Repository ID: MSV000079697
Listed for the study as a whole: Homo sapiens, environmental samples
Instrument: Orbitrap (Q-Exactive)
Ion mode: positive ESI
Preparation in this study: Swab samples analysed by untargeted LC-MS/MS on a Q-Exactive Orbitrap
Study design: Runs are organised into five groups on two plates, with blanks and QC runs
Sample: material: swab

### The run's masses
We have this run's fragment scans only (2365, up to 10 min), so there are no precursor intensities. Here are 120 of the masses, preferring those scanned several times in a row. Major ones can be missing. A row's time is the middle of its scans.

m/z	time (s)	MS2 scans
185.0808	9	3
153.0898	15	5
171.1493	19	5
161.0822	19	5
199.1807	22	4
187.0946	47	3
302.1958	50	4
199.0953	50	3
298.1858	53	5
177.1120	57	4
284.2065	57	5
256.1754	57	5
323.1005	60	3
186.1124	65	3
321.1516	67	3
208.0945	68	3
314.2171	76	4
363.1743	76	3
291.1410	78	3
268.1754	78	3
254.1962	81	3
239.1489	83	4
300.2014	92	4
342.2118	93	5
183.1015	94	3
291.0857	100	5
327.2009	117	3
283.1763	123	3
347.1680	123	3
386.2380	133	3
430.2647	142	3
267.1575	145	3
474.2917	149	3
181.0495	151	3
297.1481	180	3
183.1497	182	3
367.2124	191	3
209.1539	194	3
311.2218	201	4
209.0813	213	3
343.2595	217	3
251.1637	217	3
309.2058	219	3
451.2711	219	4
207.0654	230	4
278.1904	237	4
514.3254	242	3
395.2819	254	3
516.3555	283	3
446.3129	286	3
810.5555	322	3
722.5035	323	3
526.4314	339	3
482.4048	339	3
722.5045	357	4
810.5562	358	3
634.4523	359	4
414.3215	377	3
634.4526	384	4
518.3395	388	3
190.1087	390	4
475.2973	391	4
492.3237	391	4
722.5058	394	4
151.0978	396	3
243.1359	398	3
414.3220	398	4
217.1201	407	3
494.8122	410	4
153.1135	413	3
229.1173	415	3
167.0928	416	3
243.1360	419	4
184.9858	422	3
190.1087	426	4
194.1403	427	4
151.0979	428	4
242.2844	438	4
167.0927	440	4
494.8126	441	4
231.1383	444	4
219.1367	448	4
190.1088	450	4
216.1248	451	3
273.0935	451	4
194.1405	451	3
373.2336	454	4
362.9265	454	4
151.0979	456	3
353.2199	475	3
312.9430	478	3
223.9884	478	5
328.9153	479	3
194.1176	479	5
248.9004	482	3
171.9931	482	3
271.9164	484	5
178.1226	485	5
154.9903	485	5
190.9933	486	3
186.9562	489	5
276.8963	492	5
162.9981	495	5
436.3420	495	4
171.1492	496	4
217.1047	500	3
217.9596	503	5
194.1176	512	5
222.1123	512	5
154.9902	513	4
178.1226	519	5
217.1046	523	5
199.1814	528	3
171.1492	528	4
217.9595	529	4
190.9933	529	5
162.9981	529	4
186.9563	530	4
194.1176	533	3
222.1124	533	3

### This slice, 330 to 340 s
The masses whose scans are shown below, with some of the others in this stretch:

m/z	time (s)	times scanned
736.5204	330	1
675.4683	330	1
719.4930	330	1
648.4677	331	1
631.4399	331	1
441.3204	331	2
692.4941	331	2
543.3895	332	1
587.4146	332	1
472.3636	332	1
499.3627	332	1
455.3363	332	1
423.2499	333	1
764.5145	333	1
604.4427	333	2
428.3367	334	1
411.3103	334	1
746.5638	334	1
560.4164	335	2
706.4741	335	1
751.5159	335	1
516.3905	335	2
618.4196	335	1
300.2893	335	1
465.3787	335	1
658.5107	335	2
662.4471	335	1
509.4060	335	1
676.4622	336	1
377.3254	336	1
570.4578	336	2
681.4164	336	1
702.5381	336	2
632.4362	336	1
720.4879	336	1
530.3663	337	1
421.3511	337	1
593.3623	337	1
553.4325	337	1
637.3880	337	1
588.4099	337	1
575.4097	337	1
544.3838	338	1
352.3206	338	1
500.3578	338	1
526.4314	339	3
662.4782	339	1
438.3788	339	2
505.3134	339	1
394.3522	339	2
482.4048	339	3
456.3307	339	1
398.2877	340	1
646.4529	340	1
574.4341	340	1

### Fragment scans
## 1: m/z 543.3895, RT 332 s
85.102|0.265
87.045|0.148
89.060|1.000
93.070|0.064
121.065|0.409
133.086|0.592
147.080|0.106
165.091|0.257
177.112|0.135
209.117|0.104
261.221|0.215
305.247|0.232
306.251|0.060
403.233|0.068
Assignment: C30H55O8+; most likely C30H54O8 as [M+H]+. No structure assigned.
Peaks:
  85.102 = C6H13+
  87.045 = C4H7O2+
  93.070 = C7H9+
  121.065 = C8H9O+
  147.080 = C10H11O+
  165.091 = C10H13O2+
  209.117 = C12H17O3+
  261.221 = C18H29O+
  305.247 = C20H33O2+
  403.233 = C20H35O8+
Ranked candidates for C30H54O8 [M+H]+:
  CCCCCCCCCCc1ccc(OCCOCCOCCOCCOCCOCCOCCO)cc1 (in silico) (0.11)
  other (0.89)

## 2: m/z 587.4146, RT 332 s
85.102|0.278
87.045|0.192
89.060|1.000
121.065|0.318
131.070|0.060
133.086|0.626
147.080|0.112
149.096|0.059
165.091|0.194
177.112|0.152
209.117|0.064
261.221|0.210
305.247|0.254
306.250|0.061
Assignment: Composition C32H59O9+; not identified further.
Peaks:
  85.102 = C6H13+
  87.045 = C4H7O2+
  121.065 = C8H9O+
  131.070 = C6H11O3+
  147.080 = C10H11O+
  149.096 = C10H13O+
  165.091 = C10H13O2+
  209.117 = C12H17O3+
  261.221 = C18H29O+
  305.247 = C20H33O2+

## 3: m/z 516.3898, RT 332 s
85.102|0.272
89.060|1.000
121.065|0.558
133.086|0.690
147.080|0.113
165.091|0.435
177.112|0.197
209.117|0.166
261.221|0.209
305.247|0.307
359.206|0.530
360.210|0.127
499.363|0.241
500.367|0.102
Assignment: [M+NH4]+ of C28H50O7; a weak lead is CCCCCCCCCCc1ccc(OCCOCCOCCOCCOCCOCCO)cc1 or something close to it.
Peaks:
  85.102 = C6H13+
  121.065 = C8H9O+
  147.080 = C10H11O+
  165.091 = C10H13O2+
  209.117 = C12H17O3+
  261.221 = C18H29O+
  359.206 = C18H31O7+
  499.363 = C28H51O7+
Ranked candidates for C28H50O7 [M+NH4]+:
  CCCCCCCCCCc1ccc(OCCOCCOCCOCCOCCOCCO)cc1 (0.30)
  CCCCCCCC(C)(C)c1ccc(OCCOCCOCCOCCOCCOCCO)cc1 (in silico) (0.03)
  other (0.67)

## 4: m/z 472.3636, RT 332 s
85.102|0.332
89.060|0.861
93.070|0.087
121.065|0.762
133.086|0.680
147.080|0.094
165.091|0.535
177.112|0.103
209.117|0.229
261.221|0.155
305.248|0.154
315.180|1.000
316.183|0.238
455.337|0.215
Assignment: C26H50NO6+; most likely C26H46O6 as [M+NH4]+. No structure assigned.
Peaks:
  85.102 = C6H13+
  93.070 = C7H9+
  121.065 = C8H9O+
  147.080 = C10H11O+
  165.091 = C10H13O2+
  209.117 = C12H17O3+
  315.180 = C16H27O6+
  455.337 = C26H47O6+

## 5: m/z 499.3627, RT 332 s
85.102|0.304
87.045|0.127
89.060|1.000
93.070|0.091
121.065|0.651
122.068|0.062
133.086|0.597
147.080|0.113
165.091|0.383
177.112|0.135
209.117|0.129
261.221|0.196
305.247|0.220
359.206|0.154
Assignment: Appears at about the same time as scan 3, and the two masses fit one molecule, C28H50O7, as [M+NH4]+ there and [M+H]+ here. The ion is then C28H51O7+.
Peaks:
  85.102 = C6H13+
  87.045 = C4H7O2+
  93.070 = C7H9+
  121.065 = C8H9O+
  147.080 = C10H11O+
  165.091 = C10H13O2+
  209.117 = C12H17O3+
  261.221 = C18H29O+
  305.247 = C20H33O2+
  359.206 = C18H31O7+
Ranked candidates for C28H50O7 [M+H]+:
  CCCCCCCCCCc1ccc(OCCOCCOCCOCCOCCOCCO)cc1 (0.43)
  other (0.57)

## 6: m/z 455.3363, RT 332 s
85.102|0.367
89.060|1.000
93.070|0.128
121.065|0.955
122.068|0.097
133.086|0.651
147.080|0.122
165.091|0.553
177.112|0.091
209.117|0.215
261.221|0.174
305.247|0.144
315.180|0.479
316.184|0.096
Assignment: Comes out with scan 4, and the two masses fit one molecule, C26H46O6, as [M+NH4]+ there and [M+H]+ here. That would make the ion C26H47O6+.
Peaks:
  85.102 = C6H13+
  93.070 = C7H9+
  121.065 = C8H9O+
  147.080 = C10H11O+
  165.091 = C10H13O2+
  209.117 = C12H17O3+
  261.221 = C18H29O+
  305.247 = C20H33O2+
  315.180 = C16H27O6+

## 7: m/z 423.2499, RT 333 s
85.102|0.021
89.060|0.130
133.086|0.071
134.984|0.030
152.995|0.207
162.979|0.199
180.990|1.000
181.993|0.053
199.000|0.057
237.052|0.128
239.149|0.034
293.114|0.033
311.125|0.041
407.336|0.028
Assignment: Tentatively dibutyl 2-dibutoxyphosphorylbutanedioate, CCCCOC(=O)CC(C(=O)OCCCC)P(=O)(OCCCC)OCCCC (C20H39O7P, [M+H]+).
Peaks:
  89.060 = C4H9O2+
  152.995 = C3H6O5P+
  162.979 = C4H4O5P+
  180.990 = C4H6O6P+
  199.000 = C4H8O7P+
  237.052 = C8H14O6P+
  311.125 = C12H24O7P+
Ranked candidates for C20H39O7P [M+H]+:
  dibutyl 2-dibutoxyphosphorylbutanedioate, CCCCOC(=O)CC(C(=O)OCCCC)P(=O)(OCCCC)OCCCC (0.54)
  other (0.46)

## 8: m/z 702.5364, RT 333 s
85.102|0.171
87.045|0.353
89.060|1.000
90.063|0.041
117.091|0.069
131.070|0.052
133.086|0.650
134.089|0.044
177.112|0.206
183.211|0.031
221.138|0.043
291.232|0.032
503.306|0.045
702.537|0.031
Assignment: C35H76NO12+; most likely C35H72O12 as [M+NH4]+. No structure assigned.
Peaks:
  85.102 = C6H13+
  87.045 = C4H7O2+
  89.060 = C4H9O2+
  117.091 = C6H13O2+
  131.070 = C6H11O3+
  177.112 = C8H17O4+
  221.138 = C10H21O5+
  503.306 = C22H47O12+
  702.537 = C35H76NO12+ precursor
Ranked candidates for C35H72O12 [M+NH4]+:
  CCCCCCCCCCCCCOCCOCCOCCOCCOCCOCCOCCOCCOCCOCCOCCO (0.47)
  CC(C)CCCCCCCCCCOCCOCCOCCOCCOCCOCCOCCOCCOCCOCCOCCO (0.04)
  other (0.49)

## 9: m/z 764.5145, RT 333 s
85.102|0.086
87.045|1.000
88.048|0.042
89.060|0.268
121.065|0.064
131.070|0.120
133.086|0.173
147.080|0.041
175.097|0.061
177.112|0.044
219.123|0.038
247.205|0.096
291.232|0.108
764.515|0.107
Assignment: Tentatively CCCCCCCCCc1ccc(OCCOCCOCCOCCOCCOCCOCCOCCOCCOCCOCCOC(C)=O)cc1 (C39H70O13, [M+NH4]+).
Peaks:
  85.102 = C6H13+
  87.045 = C4H7O2+
  89.060 = C4H9O2+
  121.065 = C8H9O+
  131.070 = C6H11O3+
  147.080 = C10H11O+
  175.097 = C8H15O4+
  177.112 = C8H17O4+
  247.205 = C17H27O+
  291.232 = C19H31O2+
  764.515 = C39H74NO13+ precursor
Ranked candidates for C39H70O13 [M+NH4]+:
  CCCCCCCCCc1ccc(OCCOCCOCCOCCOCCOCCOCCOCCOCCOCCOCCOC(C)=O)cc1 (0.64)
  other (0.36)

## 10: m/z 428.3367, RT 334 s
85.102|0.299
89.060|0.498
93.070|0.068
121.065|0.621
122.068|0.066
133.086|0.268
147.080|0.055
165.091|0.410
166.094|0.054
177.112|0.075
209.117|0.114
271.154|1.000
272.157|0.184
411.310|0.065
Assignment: Composition C24H46NO5+; not identified further.
Peaks:
  85.102 = C6H13+
  93.070 = C7H9+
  121.065 = C8H9O+
  147.080 = C10H11O+
  165.091 = C10H13O2+
  209.117 = C12H17O3+
  271.154 = C14H23O5+
  411.310 = C24H43O5+

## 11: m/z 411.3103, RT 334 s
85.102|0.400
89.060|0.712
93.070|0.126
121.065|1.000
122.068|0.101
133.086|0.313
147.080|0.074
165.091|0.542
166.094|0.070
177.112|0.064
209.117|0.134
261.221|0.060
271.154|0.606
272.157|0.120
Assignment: C24H43O5+; most likely C24H42O5 as [M+H]+. No structure assigned.
Peaks:
  85.102 = C6H13+
  93.070 = C7H9+
  121.065 = C8H9O+
  147.080 = C10H11O+
  165.091 = C10H13O2+
  209.117 = C12H17O3+
  261.221 = C18H29O+
  271.154 = C14H23O5+

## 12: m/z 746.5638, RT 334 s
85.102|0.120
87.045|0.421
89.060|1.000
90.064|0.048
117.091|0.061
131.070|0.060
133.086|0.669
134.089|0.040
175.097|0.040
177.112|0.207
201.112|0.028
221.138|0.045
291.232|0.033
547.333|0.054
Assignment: Tentative composition C37H80NO13+.
Peaks:
  85.102 = C6H13+
  87.045 = C4H7O2+
  89.060 = C4H9O2+
  117.091 = C6H13O2+
  131.070 = C6H11O3+
  177.112 = C8H17O4+
  221.138 = C10H21O5+
  547.333 = C24H51O13+
Ranked candidates for C37H76O13 [M+NH4]+:
  CCCCCCCCCCCCCOCCOCCOCCOCCOCCOCCOCCOCCOCCOCCOCCOCCO (0.16)
  CCCCCCCCCCCC(C)OCCOCCOCCOCCOCCOCCOCCOCCOCCOCCOCCOCCO (in silico) (0.06)
  other (0.78)

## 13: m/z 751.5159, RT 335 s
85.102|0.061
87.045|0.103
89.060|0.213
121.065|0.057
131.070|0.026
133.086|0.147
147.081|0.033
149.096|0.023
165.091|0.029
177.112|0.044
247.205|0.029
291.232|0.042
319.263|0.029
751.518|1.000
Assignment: Tentative composition C37H76NaO13+. Another ion of the same compound would help confirm this.
Peaks:
  85.102 = C6H13+
  87.045 = C4H7O2+
  89.060 = C4H9O2+
  121.065 = C8H9O+
  131.070 = C6H11O3+
  147.081 = C10H11O+
  149.096 = C10H13O+
  165.091 = C10H13O2+
  177.112 = C8H17O4+
  247.205 = C17H27O+
  291.232 = C19H31O2+
  319.263 = C21H35O2+
  751.518 = C37H76NaO13+ precursor

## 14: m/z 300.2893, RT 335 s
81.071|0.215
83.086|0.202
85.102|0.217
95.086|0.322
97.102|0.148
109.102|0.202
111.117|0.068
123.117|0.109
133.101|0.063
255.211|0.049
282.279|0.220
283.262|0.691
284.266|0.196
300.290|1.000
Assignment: Composition C18H38NO2+; not identified further.
Peaks:
  81.071 = C6H9+
  83.086 = C6H11+
  85.102 = C6H13+
  95.086 = C7H11+
  97.102 = C7H13+
  109.102 = C8H13+
  111.117 = C8H15+
  123.117 = C9H15+
  282.279 = C18H36NO+
  300.290 = C18H38NO2+ precursor

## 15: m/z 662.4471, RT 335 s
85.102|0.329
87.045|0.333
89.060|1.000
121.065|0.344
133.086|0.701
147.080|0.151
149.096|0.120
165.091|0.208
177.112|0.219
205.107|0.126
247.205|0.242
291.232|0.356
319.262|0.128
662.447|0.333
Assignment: Tentatively CCCCCCCCCc1ccc(OCCOCCOCCOCCOCCOCCOCCOCCOCCC(=O)O)cc1 (C34H60O11, [M+NH4]+).
Peaks:
  85.102 = C6H13+
  87.045 = C4H7O2+
  89.060 = C4H9O2+
  121.065 = C8H9O+
  147.080 = C10H11O+
  149.096 = C10H13O+
  165.091 = C10H13O2+
  177.112 = C8H17O4+
  205.107 = C9H17O5+
  247.205 = C17H27O+
  291.232 = C19H31O2+
  319.262 = C21H35O2+
  662.447 = C34H64NO11+ precursor
Ranked candidates for C34H60O11 [M+NH4]+:
  CCCCCCCCCc1ccc(OCCOCCOCCOCCOCCOCCOCCOCCOCCC(=O)O)cc1 (0.56)
  CCCCCCCCCc1ccc(OCCOCCOCCOCCOCCOCCOCCOCCOCC(=O)OC)cc1 (0.05)
  CCCCCCCCc1ccc(OCCOCCOCCOCCOCCOCCOCCOCCOCCOCC=O)cc1 (0.03)
  other (0.36)

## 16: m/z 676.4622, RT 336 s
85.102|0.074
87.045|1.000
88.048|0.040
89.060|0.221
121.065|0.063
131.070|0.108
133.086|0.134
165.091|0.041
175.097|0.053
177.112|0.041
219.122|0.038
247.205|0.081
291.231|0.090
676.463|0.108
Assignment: Tentatively CCCCCCCCCc1ccc(OCCOCCOCCOCCOCCOCCOCCOCCOCCOC(C)=O)cc1 (C35H62O11, [M+NH4]+).
Peaks:
  85.102 = C6H13+
  87.045 = C4H7O2+
  89.060 = C4H9O2+
  121.065 = C8H9O+
  131.070 = C6H11O3+
  165.091 = C10H13O2+
  175.097 = C8H15O4+
  177.112 = C8H17O4+
  247.205 = C17H27O+
  291.231 = C19H31O2+
  676.463 = C35H66NO11+ precursor
Ranked candidates for C35H62O11 [M+NH4]+:
  CCCCCCCCCc1ccc(OCCOCCOCCOCCOCCOCCOCCOCCOCCOC(C)=O)cc1 (0.63)
  other (0.37)

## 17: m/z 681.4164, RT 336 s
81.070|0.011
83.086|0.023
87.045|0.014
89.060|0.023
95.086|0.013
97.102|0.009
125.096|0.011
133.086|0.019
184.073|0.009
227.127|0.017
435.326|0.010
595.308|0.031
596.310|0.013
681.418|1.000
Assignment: Appears at about the same time as scan 16, and the two masses fit one molecule, C35H62O11, as [M+NH4]+ there and [M+Na]+ here. Tentatively CCCCCCCCCc1ccc(OCCOCCOCCOCCOCCOCCOCCOCCOCCOC(C)=O)cc1 (C35H62O11, [M+Na]+). Another ion of the same compound would help confirm this.
Peaks:
  81.070 = C6H9+
  83.086 = C6H11+
  87.045 = C4H7O2+
  89.060 = C4H9O2+
  95.086 = C7H11+
  97.102 = C7H13+
  125.096 = C8H13O+
  595.308 = C29H48NaO11+
  681.418 = C35H62NaO11+ precursor

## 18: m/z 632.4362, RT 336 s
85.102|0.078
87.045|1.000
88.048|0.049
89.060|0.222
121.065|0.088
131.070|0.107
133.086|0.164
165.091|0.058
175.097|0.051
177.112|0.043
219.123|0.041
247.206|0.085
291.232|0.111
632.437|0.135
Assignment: Tentatively CCCCCCCCCc1ccc(OCCOCCOCCOCCOCCOCCOCCOCCOC(C)=O)cc1 (C33H58O10, [M+NH4]+).
Peaks:
  85.102 = C6H13+
  87.045 = C4H7O2+
  89.060 = C4H9O2+
  121.065 = C8H9O+
  131.070 = C6H11O3+
  165.091 = C10H13O2+
  175.097 = C8H15O4+
  177.112 = C8H17O4+
  219.123 = C10H19O5+
  247.206 = C17H27O+
  291.232 = C19H31O2+
  632.437 = C33H62NO10+ precursor
Ranked candidates for C33H58O10 [M+NH4]+:
  CCCCCCCCCc1ccc(OCCOCCOCCOCCOCCOCCOCCOCCOC(C)=O)cc1 (0.63)
  CCCCCCCCCc1ccc(OCCOCCOCCOCCOCCOCCOCCOCCOCC=O)cc1 (0.05)
  other (0.32)

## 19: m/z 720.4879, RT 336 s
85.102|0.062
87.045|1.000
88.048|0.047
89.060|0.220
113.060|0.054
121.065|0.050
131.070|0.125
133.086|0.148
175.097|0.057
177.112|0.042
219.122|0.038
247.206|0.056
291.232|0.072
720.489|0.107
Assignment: Likely CCCCCCCCCc1ccc(OCCOCCOCCOCCOCCOCCOCCOCCOCCOCCOC(C)=O)cc1 (C37H66O12, [M+NH4]+).
Peaks:
  85.102 = C6H13+ (*CCCCCC)
  87.045 = C4H7O2+ (*CCOC(C)=O)
  89.060 = C4H9O2+ (*CCOC(C)=O)
  113.060 = C6H9O2+
  121.065 = C8H9O+
  131.070 = C6H11O3+ (*CCOCCOC(C)=O)
  175.097 = C8H15O4+ (*CCOCCOCCOC(C)=O)
  177.112 = C8H17O4+ (*CCOCCOCCOC(C)=O)
  247.206 = C17H27O+ (*CCOc1ccc(CCCCCCCCC)cc1)
  291.232 = C19H31O2+ (*CCOCCOc1ccc(CCCCCCCCC)cc1)
  720.489 = C37H70NO12+ precursor
Ranked candidates for C37H66O12 [M+NH4]+:
  CCCCCCCCCc1ccc(OCCOCCOCCOCCOCCOCCOCCOCCOCCOCCOC(C)=O)cc1 (0.73)
  other (0.27)

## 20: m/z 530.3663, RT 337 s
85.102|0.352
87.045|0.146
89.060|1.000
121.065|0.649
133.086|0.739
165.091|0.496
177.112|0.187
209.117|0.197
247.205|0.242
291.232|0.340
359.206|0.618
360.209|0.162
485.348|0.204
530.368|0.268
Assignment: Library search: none. Candidate ion formulas, none certain: C26H53NNaO8+ 0.16; C28H52NO8+ 0.12. Small ions: 121.065 C8H9O+, 89.060 C4H9O2+, 87.045 C4H7O2+, 85.102 C6H13+. Possible markers: 89.060 (polyethylene glycol unit).

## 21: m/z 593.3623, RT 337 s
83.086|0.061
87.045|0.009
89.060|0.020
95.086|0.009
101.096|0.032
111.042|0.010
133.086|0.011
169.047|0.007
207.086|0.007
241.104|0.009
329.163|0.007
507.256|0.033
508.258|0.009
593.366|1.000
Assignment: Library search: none. Formula: undetermined. Small ions: 101.096 C6H13O+, 95.086 C7H11+, 89.060 C4H9O2+, 87.045 C4H7O2+, 83.086 C6H11+. Possible markers: 89.060 (polyethylene glycol unit).

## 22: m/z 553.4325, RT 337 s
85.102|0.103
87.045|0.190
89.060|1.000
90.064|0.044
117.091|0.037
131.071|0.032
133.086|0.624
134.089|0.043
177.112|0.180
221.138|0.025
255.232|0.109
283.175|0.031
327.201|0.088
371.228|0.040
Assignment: C29H61O9+; most likely C29H60O9 as [M+H]+. No structure assigned.
Peaks:
  85.102 = C6H13+
  87.045 = C4H7O2+
  89.060 = C4H9O2+
  177.112 = C8H17O4+
  255.232 = C16H31O2+
  327.201 = C14H31O8+
  371.228 = C16H35O9+
Ranked candidates for C29H60O9 [M+H]+:
  CCCCCCCCCCCCCOCCOCCOCCOCCOCCOCCOCCOCCO (0.28)
  other (0.72)

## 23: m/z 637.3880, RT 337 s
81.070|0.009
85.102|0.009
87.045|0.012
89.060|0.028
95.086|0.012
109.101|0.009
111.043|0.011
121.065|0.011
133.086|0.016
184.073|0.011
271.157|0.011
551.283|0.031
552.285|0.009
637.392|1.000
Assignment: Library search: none. Formula: undetermined. Small ions: 121.065 C8H9O+, 109.101 C8H13+, 95.086 C7H11+, 89.060 C4H9O2+, 87.045 C4H7O2+, 85.102 C6H13+, 81.070 C6H9+. Possible markers: 89.060 (polyethylene glycol unit).

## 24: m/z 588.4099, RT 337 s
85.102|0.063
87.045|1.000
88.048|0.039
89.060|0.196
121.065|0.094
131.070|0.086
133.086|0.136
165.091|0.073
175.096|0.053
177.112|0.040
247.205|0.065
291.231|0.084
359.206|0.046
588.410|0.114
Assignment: Tentatively CCCCCCCCCc1ccc(OCCOCCOCCOCCOCCOCCOCCOC(C)=O)cc1 (C31H54O9, [M+NH4]+). Class: Phenol ethers.
Peaks:
  85.102 = C6H13+
  87.045 = C4H7O2+
  121.065 = C8H9O+
  131.070 = C6H11O3+
  165.091 = C10H13O2+
  175.096 = C8H15O4+
  247.205 = C17H27O+
  291.231 = C19H31O2+
  359.206 = C18H31O7+
  588.410 = C31H58NO9+ precursor
Ranked candidates for C31H54O9 [M+NH4]+:
  CCCCCCCCCc1ccc(OCCOCCOCCOCCOCCOCCOCCOC(C)=O)cc1 (0.63)
  CCCCCCCCCc1ccc(OCCOCCOCCOCCOCCOCCOCCOCC=O)cc1 (0.04)
  CCCCCCCCCc1ccc(OCCOCCOCCOCCOCCOCCOCCCC(=O)O)cc1 (0.04)
  other (0.29)

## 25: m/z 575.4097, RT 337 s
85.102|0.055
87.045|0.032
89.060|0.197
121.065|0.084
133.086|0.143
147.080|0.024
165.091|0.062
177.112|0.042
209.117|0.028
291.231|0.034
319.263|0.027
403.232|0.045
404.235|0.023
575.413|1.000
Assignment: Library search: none. Formula: undetermined. Small ions: 121.065 C8H9O+, 89.060 C4H9O2+, 87.045 C4H7O2+, 85.102 C6H13+. Possible markers: 89.060 (polyethylene glycol unit).

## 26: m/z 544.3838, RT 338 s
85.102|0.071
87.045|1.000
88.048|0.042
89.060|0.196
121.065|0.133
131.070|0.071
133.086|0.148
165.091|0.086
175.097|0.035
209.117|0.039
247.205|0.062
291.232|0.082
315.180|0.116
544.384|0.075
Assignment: Tentatively CCCCCCCCCc1ccc(OCCOCCOCCOCCOCCOCCOC(C)=O)cc1 (C29H50O8, [M+NH4]+).
Peaks:
  85.102 = C6H13+
  87.045 = C4H7O2+
  121.065 = C8H9O+
  131.070 = C6H11O3+
  165.091 = C10H13O2+
  247.205 = C17H27O+
  291.232 = C19H31O2+
  315.180 = C16H27O6+
  544.384 = C29H54NO8+ precursor
Ranked candidates for C29H50O8 [M+NH4]+:
  CCCCCCCCCc1ccc(OCCOCCOCCOCCOCCOCCOC(C)=O)cc1 (0.52)
  CCCCCCCCCc1ccc(OCCOCCOCCOCCOCCOCCCC(=O)O)cc1 (0.06)
  CCCCCCCCCc1ccc(OCCOCCOCCOCCOCCOCCOCC=O)cc1 (0.04)
  CCCCCCCCCc1ccc(OCCOCCOCCOCCOCCOCCC(=O)OC)cc1 (0.03)
  other (0.35)

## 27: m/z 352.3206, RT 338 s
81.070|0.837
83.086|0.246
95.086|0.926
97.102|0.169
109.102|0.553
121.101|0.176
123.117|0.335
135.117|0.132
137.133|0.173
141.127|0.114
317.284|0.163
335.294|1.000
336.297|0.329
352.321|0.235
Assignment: Tentatively the lipid FA 22:3 (C22H38O2, [M+NH4]+).
Peaks:
  81.070 = C6H9+
  83.086 = C6H11+
  95.086 = C7H11+
  97.102 = C7H13+
  109.102 = C8H13+
  121.101 = C9H13+
  123.117 = C9H15+
  135.117 = C10H15+
  137.133 = C10H17+
  141.127 = C9H17O+
  317.284 = C22H37O+
  335.294 = C22H39O2+
  352.321 = C22H42NO2+ precursor

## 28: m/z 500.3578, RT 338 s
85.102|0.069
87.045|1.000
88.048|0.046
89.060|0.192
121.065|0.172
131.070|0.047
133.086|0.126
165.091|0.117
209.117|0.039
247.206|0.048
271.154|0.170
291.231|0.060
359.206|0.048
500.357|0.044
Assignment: C27H50NO7+; most likely C27H46O7 as [M+NH4]+. No structure assigned.
Peaks:
  85.102 = C6H13+
  87.045 = C4H7O2+
  121.065 = C8H9O+
  131.070 = C6H11O3+
  165.091 = C10H13O2+
  247.206 = C17H27O+
  271.154 = C14H23O5+
  291.231 = C19H31O2+
  359.206 = C18H31O7+
  500.357 = C27H50NO7+ precursor
Ranked candidates for C27H46O7 [M+NH4]+:
  CCCCCCCCCc1ccc(OCCOCCOCCOCCOCCOC(C)=O)cc1 (0.23)
  other (0.77)

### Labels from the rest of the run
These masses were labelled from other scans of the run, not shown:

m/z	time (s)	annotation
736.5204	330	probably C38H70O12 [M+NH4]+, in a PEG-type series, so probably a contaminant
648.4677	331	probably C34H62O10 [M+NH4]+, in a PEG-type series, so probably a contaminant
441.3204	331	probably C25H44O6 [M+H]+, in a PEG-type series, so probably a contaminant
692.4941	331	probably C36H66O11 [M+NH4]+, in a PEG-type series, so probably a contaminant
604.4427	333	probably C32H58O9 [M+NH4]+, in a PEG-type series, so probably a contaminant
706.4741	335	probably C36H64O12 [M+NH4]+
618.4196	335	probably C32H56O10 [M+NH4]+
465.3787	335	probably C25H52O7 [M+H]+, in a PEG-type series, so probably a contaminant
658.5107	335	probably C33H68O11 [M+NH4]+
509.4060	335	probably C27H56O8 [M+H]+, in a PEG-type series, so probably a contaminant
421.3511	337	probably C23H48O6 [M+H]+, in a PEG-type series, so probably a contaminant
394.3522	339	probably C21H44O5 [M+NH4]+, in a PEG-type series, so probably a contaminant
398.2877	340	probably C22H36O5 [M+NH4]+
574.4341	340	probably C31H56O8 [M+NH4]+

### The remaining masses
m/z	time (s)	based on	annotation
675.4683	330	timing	probably [M+H]+ of the molecule that gives 692.4941 (C36H66O11), in a PEG-type series, so probably a contaminant
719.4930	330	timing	probably [M+H]+ of the molecule that gives 736.5204 (C38H70O12), in a PEG-type series, so probably a contaminant
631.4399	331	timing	probably [M+H]+ of the molecule that gives 648.4677 (C34H62O10), in a PEG-type series, so probably a contaminant
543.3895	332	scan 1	probably C30H54O8 [M+H]+, in a PEG-type series, so probably a contaminant
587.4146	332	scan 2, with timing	probably [M+H]+ of the molecule that gives 604.4427 (C32H58O9), in a PEG-type series, so probably a contaminant
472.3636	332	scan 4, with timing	probably [M+NH4]+ of the molecule that gives 455.3363 (C26H46O6), in a PEG-type series, so probably a contaminant
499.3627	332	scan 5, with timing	probably [M+H]+ of the molecule that gives 516.3905 (tentatively CCCCCCCCCCc1ccc(OCCOCCOCCOCCOCCOCCO)cc1 or an isomer), usually a lab contaminant
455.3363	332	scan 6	probably C26H46O6 [M+H]+, in a PEG-type series, so probably a contaminant
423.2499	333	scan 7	tentatively dibutyl 2-dibutoxyphosphorylbutanedioate, C20H39O7P [M+H]+, usually a lab contaminant
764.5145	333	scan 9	tentatively CCCCCCCCCc1ccc(OCCOCCOCCOCCOCCOCCOCCOCCOCCOCCOCCOC(C)=O)cc1, C39H70O13 [M+NH4]+, usually a lab contaminant
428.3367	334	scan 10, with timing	probably [M+NH4]+ of the molecule that gives 411.3103 (C24H42O5), in a PEG-type series, so probably a contaminant
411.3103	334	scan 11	probably C24H42O5 [M+H]+, in a PEG-type series, so probably a contaminant
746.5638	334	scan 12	tentatively C37H80NO13+
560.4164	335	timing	probably [M+NH4]+ of the molecule that gives 543.3895 (C30H54O8), in a PEG-type series, so probably a contaminant
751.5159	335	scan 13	tentatively C37H76NaO13+
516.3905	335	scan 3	tentatively CCCCCCCCCCc1ccc(OCCOCCOCCOCCOCCOCCO)cc1 or an isomer, C28H50O7 [M+NH4]+, usually a lab contaminant
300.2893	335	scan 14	C18H38NO2+
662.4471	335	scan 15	tentatively CCCCCCCCCc1ccc(OCCOCCOCCOCCOCCOCCOCCOCCOCCC(=O)O)cc1, C34H60O11 [M+NH4]+, usually a lab contaminant
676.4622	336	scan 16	tentatively CCCCCCCCCc1ccc(OCCOCCOCCOCCOCCOCCOCCOCCOCCOC(C)=O)cc1, C35H62O11 [M+NH4]+, usually a lab contaminant
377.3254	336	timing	probably [M+H]+ of the molecule that gives 394.3522 (C21H44O5), in a PEG-type series, so probably a contaminant
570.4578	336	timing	probably [M+NH4]+ of the molecule that gives 553.4325 (C29H60O9), in a PEG-type series, so probably a contaminant
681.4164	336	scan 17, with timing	probably [M+Na]+ of the molecule that gives 676.4622 (C35H62O11), usually a lab contaminant
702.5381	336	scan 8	probably C35H72O12 [M+NH4]+
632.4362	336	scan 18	tentatively CCCCCCCCCc1ccc(OCCOCCOCCOCCOCCOCCOCCOCCOC(C)=O)cc1, C33H58O10 [M+NH4]+, usually a lab contaminant
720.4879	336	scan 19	likely CCCCCCCCCc1ccc(OCCOCCOCCOCCOCCOCCOCCOCCOCCOCCOC(C)=O)cc1, C37H66O12 [M+NH4]+, usually a lab contaminant
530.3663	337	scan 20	unassigned
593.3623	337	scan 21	unassigned
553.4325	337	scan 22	probably C29H60O9 [M+H]+, in a PEG-type series, so probably a contaminant
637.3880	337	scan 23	unassigned
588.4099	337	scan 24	tentatively CCCCCCCCCc1ccc(OCCOCCOCCOCCOCCOCCOCCOC(C)=O)cc1, C31H54O9 [M+NH4]+, usually a lab contaminant
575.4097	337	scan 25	unassigned
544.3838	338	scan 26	tentatively CCCCCCCCCc1ccc(OCCOCCOCCOCCOCCOCCOC(C)=O)cc1, C29H50O8 [M+NH4]+, usually a lab contaminant
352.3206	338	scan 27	tentatively FA 22:3, C22H38O2 [M+NH4]+
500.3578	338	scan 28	probably C27H46O7 [M+NH4]+, in a PEG-type series, so probably a contaminant
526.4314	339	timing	probably [M+NH4]+ of the molecule that gives 509.4060 (C27H56O8), in a PEG-type series, so probably a contaminant
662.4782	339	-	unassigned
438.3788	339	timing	probably [M+NH4]+ of the molecule that gives 421.3511 (C23H48O6), in a PEG-type series, so probably a contaminant
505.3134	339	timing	probably [M+Na]+ of the molecule that gives 500.3578 (C27H46O7), in a PEG-type series, so probably a contaminant
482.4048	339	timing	probably [M+NH4]+ of the molecule that gives 465.3787 (C25H52O7), in a PEG-type series, so probably a contaminant
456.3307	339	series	probably an ethoxylated polymer, in a series with steps of C2H4O
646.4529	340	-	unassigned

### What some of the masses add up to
- At 330 s, 2 masses probably come from one molecule, C38H70O12, in a PEG-type series, so probably a contaminant: 736.5204 [M+NH4]+ and 719.4930 [M+H]+.
- At 331 s, 2 masses probably come from one molecule, C34H62O10, in a PEG-type series, so probably a contaminant: 648.4677 [M+NH4]+ and 631.4399 [M+H]+.
- At 331 s, 2 masses probably come from one molecule, C36H66O11, in a PEG-type series, so probably a contaminant: 692.4941 [M+NH4]+ and 675.4683 [M+H]+.
- At 332 s, 2 masses probably come from one molecule, C30H54O8, in a PEG-type series, so probably a contaminant: 543.3895 [M+H]+ and 560.4164 [M+NH4]+.
- At 332 s, 2 masses probably come from one molecule, C26H46O6, in a PEG-type series, so probably a contaminant: 455.3363 [M+H]+ and 472.3636 [M+NH4]+.
- At 333 s, 2 masses probably come from one molecule, C32H58O9, in a PEG-type series, so probably a contaminant: 604.4427 [M+NH4]+ and 587.4146 [M+H]+.
- At 334 s, 2 masses probably come from one molecule, C24H42O5, in a PEG-type series, so probably a contaminant: 411.3103 [M+H]+ and 428.3367 [M+NH4]+.
- At 335 s, 2 masses probably come from one molecule, tentatively CCCCCCCCCCc1ccc(OCCOCCOCCOCCOCCOCCO)cc1 or an isomer (C28H50O7), usually a lab contaminant: 516.3905 [M+NH4]+ and 499.3627 [M+H]+.
- At 335 s, 2 masses probably come from one molecule, C25H52O7, in a PEG-type series, so probably a contaminant: 465.3787 [M+H]+ and 482.4048 [M+NH4]+.
- At 335 s, 2 masses probably come from one molecule, C27H56O8, in a PEG-type series, so probably a contaminant: 509.4060 [M+H]+ and 526.4314 [M+NH4]+.
- At 336 s, 2 masses probably come from one molecule, tentatively CCCCCCCCCc1ccc(OCCOCCOCCOCCOCCOCCOCCOCCOCCOC(C)=O)cc1 (C35H62O11), usually a lab contaminant: 676.4622 [M+NH4]+ and 681.4164 [M+Na]+.
- At 337 s, 2 masses probably come from one molecule, C23H48O6, in a PEG-type series, so probably a contaminant: 421.3511 [M+H]+ and 438.3788 [M+NH4]+.
- At 337 s, 2 masses probably come from one molecule, C29H60O9, in a PEG-type series, so probably a contaminant: 553.4325 [M+H]+ and 570.4578 [M+NH4]+.
- At 338 s, 2 masses probably come from one molecule, C27H46O7, in a PEG-type series, so probably a contaminant: 500.3578 [M+NH4]+ and 505.3134 [M+Na]+.
- At 339 s, 2 masses probably come from one molecule, C21H44O5, in a PEG-type series, so probably a contaminant: 394.3522 [M+NH4]+ and 377.3254 [M+H]+.